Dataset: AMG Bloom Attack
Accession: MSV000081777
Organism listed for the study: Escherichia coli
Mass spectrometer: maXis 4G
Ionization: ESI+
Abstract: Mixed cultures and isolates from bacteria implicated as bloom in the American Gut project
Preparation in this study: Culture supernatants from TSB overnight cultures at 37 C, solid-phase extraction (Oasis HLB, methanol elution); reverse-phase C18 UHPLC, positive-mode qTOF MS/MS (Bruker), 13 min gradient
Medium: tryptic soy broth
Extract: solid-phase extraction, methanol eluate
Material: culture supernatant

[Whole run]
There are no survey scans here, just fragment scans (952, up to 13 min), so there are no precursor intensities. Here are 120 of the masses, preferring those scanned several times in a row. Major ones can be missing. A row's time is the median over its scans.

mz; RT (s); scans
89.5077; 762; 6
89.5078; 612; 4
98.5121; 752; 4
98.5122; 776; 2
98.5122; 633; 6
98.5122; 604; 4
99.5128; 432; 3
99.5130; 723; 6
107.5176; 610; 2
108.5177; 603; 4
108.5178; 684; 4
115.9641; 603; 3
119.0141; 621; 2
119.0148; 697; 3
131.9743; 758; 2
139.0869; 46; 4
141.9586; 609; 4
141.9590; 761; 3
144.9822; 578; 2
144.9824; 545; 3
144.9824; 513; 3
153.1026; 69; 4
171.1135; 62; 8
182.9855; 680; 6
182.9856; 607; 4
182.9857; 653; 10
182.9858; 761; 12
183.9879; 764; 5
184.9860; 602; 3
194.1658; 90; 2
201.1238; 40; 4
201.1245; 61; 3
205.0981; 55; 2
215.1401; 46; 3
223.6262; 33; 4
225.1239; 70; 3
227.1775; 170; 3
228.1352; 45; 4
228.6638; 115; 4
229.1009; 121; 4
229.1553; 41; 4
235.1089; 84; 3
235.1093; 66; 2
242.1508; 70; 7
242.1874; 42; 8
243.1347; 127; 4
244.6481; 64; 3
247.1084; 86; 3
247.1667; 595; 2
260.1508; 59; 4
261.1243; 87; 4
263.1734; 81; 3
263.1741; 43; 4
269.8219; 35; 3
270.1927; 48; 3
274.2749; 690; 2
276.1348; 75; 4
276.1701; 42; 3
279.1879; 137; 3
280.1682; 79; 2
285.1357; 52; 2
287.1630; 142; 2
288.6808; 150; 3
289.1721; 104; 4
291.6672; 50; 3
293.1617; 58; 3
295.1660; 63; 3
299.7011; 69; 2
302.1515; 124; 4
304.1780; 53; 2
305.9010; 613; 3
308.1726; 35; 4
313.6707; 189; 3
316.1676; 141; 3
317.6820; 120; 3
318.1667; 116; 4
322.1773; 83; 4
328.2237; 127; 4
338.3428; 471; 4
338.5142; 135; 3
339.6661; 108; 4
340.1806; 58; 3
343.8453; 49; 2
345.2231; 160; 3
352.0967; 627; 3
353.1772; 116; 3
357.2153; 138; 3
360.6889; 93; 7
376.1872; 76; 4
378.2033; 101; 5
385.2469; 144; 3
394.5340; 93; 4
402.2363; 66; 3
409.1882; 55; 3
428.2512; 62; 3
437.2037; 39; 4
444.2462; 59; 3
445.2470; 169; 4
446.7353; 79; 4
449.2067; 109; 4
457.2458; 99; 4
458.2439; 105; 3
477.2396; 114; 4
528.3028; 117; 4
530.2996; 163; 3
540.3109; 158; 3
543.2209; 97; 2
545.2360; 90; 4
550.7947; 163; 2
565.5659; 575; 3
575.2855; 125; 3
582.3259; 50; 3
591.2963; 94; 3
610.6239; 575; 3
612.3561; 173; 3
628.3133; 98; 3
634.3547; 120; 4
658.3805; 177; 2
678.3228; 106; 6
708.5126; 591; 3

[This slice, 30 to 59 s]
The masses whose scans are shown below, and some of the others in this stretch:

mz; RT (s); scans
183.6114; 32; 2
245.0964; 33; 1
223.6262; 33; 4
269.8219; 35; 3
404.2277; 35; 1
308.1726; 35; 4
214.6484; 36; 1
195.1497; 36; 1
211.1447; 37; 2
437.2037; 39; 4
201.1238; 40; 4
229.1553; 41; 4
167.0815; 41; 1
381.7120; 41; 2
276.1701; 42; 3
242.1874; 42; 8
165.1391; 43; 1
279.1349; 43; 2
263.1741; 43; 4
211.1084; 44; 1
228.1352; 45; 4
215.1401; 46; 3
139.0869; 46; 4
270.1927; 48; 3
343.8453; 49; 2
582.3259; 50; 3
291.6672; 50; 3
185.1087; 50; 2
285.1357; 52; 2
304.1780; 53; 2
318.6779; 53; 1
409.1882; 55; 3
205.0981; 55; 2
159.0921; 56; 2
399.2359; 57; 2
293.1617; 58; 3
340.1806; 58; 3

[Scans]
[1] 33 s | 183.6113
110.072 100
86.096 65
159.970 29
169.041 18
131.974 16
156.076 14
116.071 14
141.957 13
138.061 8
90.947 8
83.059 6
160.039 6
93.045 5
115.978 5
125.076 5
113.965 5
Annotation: No confident match or formula.

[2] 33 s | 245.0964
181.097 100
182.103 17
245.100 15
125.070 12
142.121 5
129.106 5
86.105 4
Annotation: Tentatively Cyclo(L-Pro-OMet), C[S+]([O-])CCC1NC(=O)C2CCCN2C1=O or a related isomer (C10H16N2O3S, [M+H]+). Estimated probability 0.58. Likely class: Carboxylic acids and derivatives.
Peaks:
  181.097 = C9H13N2O2+ (loss of CH4OS)
  142.121 = C8H16NO+
  125.070 = C6H9N2O+

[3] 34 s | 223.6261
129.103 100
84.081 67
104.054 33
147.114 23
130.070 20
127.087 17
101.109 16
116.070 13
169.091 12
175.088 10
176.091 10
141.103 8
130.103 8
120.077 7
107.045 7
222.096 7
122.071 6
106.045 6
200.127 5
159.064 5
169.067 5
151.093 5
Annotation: Unassigned.

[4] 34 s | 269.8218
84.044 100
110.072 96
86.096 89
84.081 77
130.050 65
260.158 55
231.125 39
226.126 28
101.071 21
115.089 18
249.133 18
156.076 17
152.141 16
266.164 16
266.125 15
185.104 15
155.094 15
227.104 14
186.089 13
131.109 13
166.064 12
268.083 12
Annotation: Unassigned.

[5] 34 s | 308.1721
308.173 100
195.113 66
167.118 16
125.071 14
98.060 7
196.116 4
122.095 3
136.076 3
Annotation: Ion C14H22N5O3+, likely [M+H]+ of C14H21N5O3; structure open. Estimated probability 0.82.
Peaks:
  308.173 = precursor
  195.113 = C10H15N2O2+
  167.118 = C9H15N2O+
  136.076 = C8H10NO+
  125.071 = C6H9N2O+
  122.095 = C8H12N+
  98.060 = C5H8NO+

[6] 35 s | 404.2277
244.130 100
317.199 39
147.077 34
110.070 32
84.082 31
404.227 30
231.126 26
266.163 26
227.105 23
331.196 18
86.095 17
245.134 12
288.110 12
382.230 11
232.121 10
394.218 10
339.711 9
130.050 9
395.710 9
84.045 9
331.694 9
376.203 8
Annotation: Fragments with one fitting formula: 86.095 C5H12N+, 84.082 C5H10N+, 84.045 C4H6NO+. Often a marker: 86.095 (leucine or isoleucine immonium), 84.082 (lysine or pipecolate immonium); isomers are possible.

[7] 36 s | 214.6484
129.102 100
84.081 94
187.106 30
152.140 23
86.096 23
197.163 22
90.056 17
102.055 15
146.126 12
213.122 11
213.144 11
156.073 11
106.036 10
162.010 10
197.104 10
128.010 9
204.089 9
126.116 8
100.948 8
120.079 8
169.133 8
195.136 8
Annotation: Unknown.

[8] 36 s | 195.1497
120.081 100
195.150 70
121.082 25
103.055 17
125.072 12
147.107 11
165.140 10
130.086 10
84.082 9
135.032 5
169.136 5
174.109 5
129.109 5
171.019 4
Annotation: Tentative composition C11H19N2O+. Estimated probability 0.68.
Peaks:
  195.150 = precursor
  165.140 = C10H17N2+ (loss of CH2O)
  125.072 = C6H9N2O+ (loss of C5H10)
  120.081 = C8H10N+ (loss of C3H9NO)
  103.055 = C8H7+

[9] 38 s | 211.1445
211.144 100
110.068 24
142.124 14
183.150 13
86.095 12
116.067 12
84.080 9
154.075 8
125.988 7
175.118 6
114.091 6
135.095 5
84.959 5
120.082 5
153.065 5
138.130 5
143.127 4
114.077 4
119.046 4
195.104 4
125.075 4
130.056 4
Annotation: Tentative composition C11H19N2O2+.

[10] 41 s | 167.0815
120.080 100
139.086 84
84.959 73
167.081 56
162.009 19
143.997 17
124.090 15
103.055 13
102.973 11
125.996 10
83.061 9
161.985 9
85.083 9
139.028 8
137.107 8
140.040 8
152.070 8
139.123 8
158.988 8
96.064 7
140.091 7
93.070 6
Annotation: Composition C8H11N2O2+; not identified further.

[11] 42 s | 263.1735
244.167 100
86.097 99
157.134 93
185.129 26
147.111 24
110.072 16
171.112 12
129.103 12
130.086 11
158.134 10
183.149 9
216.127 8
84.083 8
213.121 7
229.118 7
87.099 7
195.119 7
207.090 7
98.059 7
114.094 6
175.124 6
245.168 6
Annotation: Fragments with one fitting formula: 147.111 C6H15N2O2+, 86.097 C5H12N+. Often a marker: 86.097 (leucine or isoleucine immonium); isomers are possible.

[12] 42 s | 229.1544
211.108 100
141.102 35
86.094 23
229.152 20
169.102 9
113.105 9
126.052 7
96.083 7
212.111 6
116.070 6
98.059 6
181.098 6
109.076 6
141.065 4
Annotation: Composition C11H21N2O3+; not identified further. A better scan would help confirm this. Much of the strong signal is not assigned to this ion.

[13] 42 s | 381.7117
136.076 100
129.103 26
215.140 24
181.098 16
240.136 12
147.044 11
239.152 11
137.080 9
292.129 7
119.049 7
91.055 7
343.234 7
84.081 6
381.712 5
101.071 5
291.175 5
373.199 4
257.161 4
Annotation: Fragments with one fitting formula: 91.055 C7H7+, 84.081 C5H10N+.

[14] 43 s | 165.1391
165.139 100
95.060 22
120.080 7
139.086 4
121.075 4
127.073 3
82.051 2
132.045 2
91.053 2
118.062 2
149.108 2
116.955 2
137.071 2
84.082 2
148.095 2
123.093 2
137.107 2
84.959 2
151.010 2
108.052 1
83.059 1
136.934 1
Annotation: Ion C10H17N2+, likely [M+H]+ of C10H16N2; structure open. Estimated probability 0.84.
Peaks:
  165.139 = precursor
  149.108 = C9H13N2+ (loss of CH4)
  137.107 = C8H13N2+ (loss of C2H4)
  123.093 = C7H11N2+ (loss of C3H6)
  121.075 = C7H9N2+ (loss of C3H8)
  120.080 = C8H10N+ (loss of C2H7N)
  95.060 = C5H7N2+ (loss of C5H10)
  91.053 = C7H7+ (loss of C3H10N2)
  84.082 = C5H10N+ (loss of C5H7N)
  83.059 = C4H7N2+ (loss of C6H10)

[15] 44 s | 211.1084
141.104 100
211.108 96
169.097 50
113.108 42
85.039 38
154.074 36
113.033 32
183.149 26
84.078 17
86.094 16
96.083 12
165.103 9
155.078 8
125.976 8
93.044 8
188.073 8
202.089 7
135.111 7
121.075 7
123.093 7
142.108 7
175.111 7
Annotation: Composition C10H15N2O3+; not identified further. Estimated probability 0.97. Likely class: Carboxylic acids and derivatives. A better scan would help confirm this.
Peaks:
  211.108 = precursor
  169.097 = C8H13N2O2+ (loss of C2H2O)
  165.103 = C9H13N2O+ (loss of CH2O2)
  123.093 = C7H11N2+ (loss of C3H4O3)
  121.075 = C7H9N2+ (loss of C3H6O3)
  113.108 = C6H13N2+ (loss of C4H2O3)
  113.033 = C4H5N2O2+ (loss of C6H10O)
  93.044 = C5H5N2+
  85.039 = C3H5N2O+
Ranked candidates for C10H14N2O3 [M+H]+:
  1-acetyl-3-(2-methylpropylidene)piperazine-2,5-dione, CC(=O)N1CC(=O)NC(=CC(C)C)C1=O: 0.11
  none of these: 0.89

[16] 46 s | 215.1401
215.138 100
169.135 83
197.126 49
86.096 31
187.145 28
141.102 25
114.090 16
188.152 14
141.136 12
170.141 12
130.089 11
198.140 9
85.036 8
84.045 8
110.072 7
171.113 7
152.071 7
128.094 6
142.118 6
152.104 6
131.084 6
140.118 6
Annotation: Ion C10H19N2O3+, likely [M+H]+ of C10H18N2O3; structure open. Estimated probability 0.76.
Peaks:
  215.138 = precursor
  197.126 = C10H17N2O2+ (loss of H2O)
  187.145 = C9H19N2O2+ (loss of CO)
  171.113 = C8H15N2O2+ (loss of C2H4O)
  152.071 = C8H10NO2+
  141.102 = C7H13N2O+ (loss of C3H6O2)
  114.090 = C6H12NO+
  86.096 = C5H12N+
  84.045 = C4H6NO+
Ranked candidates for C10H18N2O3 [M+H]+:
  CC(C)CC1NC(=O)C(C(C)O)NC1=O: 0.37
  3-butan-2-yl-6-(1-hydroxyethyl)piperazine-2,5-dione, CCC(C)C1NC(=O)C(C(C)O)NC1=O (in silico): 0.06
  none of these: 0.57

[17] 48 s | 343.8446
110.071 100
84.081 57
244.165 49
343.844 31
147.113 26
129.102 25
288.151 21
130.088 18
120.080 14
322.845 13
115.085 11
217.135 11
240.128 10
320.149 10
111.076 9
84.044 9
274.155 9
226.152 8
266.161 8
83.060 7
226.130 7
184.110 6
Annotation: Fragments with one fitting formula: 130.088 C6H12NO2+, 115.085 C5H11N2O+, 84.081 C5H10N+. Often a marker: 84.081 (lysine or pipecolate immonium); isomers are possible.

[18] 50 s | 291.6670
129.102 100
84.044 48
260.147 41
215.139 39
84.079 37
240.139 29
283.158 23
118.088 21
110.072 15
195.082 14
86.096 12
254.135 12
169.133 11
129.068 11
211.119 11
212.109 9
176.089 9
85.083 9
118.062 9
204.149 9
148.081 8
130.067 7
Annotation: Fragments with one fitting formula: 86.096 C5H12N+, 84.079 C5H10N+. Often a marker: 84.079 (lysine or pipecolate immonium); isomers are possible.

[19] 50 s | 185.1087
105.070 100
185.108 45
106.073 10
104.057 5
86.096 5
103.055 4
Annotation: Ion C12H13N2+, likely [M]+ of C12H13N2; structure open. A better scan would help confirm this. Estimated probability 0.80.
Peaks:
  185.108 = precursor
  105.070 = C8H9+ (loss of C4H4N2)
  103.055 = C8H7+ (loss of C4H6N2)
Ranked candidates for C12H13N2 [M]+:
  1-[(3-methylphenyl)methyl]pyrazin-1-ium, Cc1cccc(C[n+]2ccncc2)c1: 0.43
  1-[(4-methylphenyl)methyl]pyrazin-1-ium, Cc1ccc(C[n+]2ccncc2)cc1: 0.10
  1-(2-phenylethyl)pyrazin-1-ium, c1ccc(CC[n+]2ccncc2)cc1: 0.03
  none of these: 0.44

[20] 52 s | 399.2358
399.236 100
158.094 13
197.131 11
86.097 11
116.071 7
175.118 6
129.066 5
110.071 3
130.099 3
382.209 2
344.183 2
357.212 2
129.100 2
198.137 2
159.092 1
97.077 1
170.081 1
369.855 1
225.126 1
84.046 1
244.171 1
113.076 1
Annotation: Ion C17H31N6O5+, likely [M+H]+ of C17H30N6O5; structure open. Estimated probability 0.92. Likely class: Polypeptides.
Peaks:
  399.236 = precursor
  382.209 = C17H28N5O5+ (loss of NH3)
  357.212 = C16H29N4O5+ (loss of CH2N2)
  175.118 = C6H15N4O2+
  170.081 = C8H12NO3+
  159.092 = C10H11N2+
  129.066 = C5H9N2O2+
  116.071 = C5H10NO2+
  110.071 = C5H8N3+
  97.077 = C5H9N2+
  86.097 = C5H12N+
Ranked candidates for C17H30N6O5 [M+H]+:
  CC(C)CC(NC(=O)C1CCC(=O)N1)C(=O)NC(CCCN=C(N)N)C(=O)O: 0.13
  Pyroglutamylisoleucylarginine, CCC(C)C(NC(=O)C1CCC(=O)N1)C(=O)NC(CCCN=C(N)N)C(=O)O: 0.08
  none of these: 0.79

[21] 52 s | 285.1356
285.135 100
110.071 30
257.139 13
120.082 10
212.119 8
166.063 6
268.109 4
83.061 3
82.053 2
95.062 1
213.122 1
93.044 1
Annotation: [M+H]+ of C15H16N4O2; probably CYCLO(-HIS-PHE), O=C1NC(Cc2cnc[nH]2)C(=O)NC1Cc1ccccc1 or a near isomer. Estimated probability 0.71. Likely class: Carboxylic acids and derivatives.
Peaks:
  285.135 = precursor
  268.109 = C15H14N3O2+ (loss of NH3)
  257.139 = C14H17N4O+ (loss of CO)
  166.063 = C12H8N+
  120.082 = C8H10N+
  110.071 = C5H8N3+
  93.044 = C5H5N2+
  83.061 = C4H7N2+

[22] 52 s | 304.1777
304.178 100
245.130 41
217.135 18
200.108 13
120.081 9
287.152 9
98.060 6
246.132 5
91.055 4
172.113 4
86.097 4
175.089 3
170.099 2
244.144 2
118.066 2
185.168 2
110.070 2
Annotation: [M+H]+ of C15H21N5O2; probably N=C(N)NCCCC1NC(=O)C(Cc2ccccc2)NC1=O or a near isomer. Estimated probability 0.73. Likely class: Carboxylic acids and derivatives.
Peaks:
  304.178 = precursor
  287.152 = C15H19N4O2+ (loss of NH3)
  245.130 = C14H17N2O2+ (loss of CH5N3)
  244.144 = C14H18N3O+ (loss of CH4N2O)
  200.108 = C13H14NO+
  172.113 = C12H14N+
  120.081 = C8H10N+
  118.066 = C8H8N+
  110.070 = C5H8N3+
  98.060 = C5H8NO+
  91.055 = C7H7+
  86.097 = C5H12N+

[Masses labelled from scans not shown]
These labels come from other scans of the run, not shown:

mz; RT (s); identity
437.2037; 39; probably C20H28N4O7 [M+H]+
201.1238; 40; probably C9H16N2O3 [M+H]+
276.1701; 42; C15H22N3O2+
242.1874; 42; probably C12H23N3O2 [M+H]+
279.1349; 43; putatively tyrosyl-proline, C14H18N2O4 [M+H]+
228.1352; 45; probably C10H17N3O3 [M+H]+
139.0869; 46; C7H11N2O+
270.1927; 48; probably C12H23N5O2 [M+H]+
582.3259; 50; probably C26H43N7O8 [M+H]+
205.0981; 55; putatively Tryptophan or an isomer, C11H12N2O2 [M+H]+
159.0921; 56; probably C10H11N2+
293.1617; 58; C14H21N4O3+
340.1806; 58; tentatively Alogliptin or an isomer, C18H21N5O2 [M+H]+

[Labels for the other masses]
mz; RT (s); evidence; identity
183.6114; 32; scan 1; unknown
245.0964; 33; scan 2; tentatively Cyclo(L-Pro-OMet) or an isomer, C10H16N2O3S [M+H]+
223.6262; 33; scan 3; unknown
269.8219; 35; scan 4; unknown
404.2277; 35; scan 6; unknown
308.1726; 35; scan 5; probably C14H21N5O3 [M+H]+
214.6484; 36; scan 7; unknown
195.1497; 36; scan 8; tentatively C11H19N2O+
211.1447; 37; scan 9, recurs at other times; tentatively C11H19N2O2+ (perhaps background, or a peak's tail)
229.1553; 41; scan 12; probably C11H21N2O3+ (the spectrum may be mixed)
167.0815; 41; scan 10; probably C8H11N2O2+
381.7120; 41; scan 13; unknown
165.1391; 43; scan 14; probably C10H16N2 [M+H]+
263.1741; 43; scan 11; unknown
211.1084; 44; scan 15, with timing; probably [M+H-NH3]+ of the molecule that gives 228.1352 (C10H17N3O3)
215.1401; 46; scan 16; probably C10H18N2O3 [M+H]+
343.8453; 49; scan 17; unknown
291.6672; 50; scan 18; unknown
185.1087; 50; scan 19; probably C12H13N2 [M]+
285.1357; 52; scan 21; likely CYCLO(-HIS-PHE) or an isomer, C15H16N4O2 [M+H]+
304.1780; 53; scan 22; likely N=C(N)NCCCC1NC(=O)C(Cc2ccccc2)NC1=O or an isomer, C15H21N5O2 [M+H]+
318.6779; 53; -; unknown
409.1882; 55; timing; probably [2M+H]+ of the molecule that gives 205.0981 (putatively Tryptophan or an isomer)
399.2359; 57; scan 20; probably C17H30N6O5 [M+H]+

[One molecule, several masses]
- At 45 s, 2 masses probably come from one molecule, C10H17N3O3: 228.1352 [M+H]+ and 211.1084 [M+H-NH3]+.
- At 55 s, 2 masses probably come from one molecule, putatively Tryptophan or an isomer (C11H12N2O2): 205.0981 [M+H]+ and 409.1882 [2M+H]+.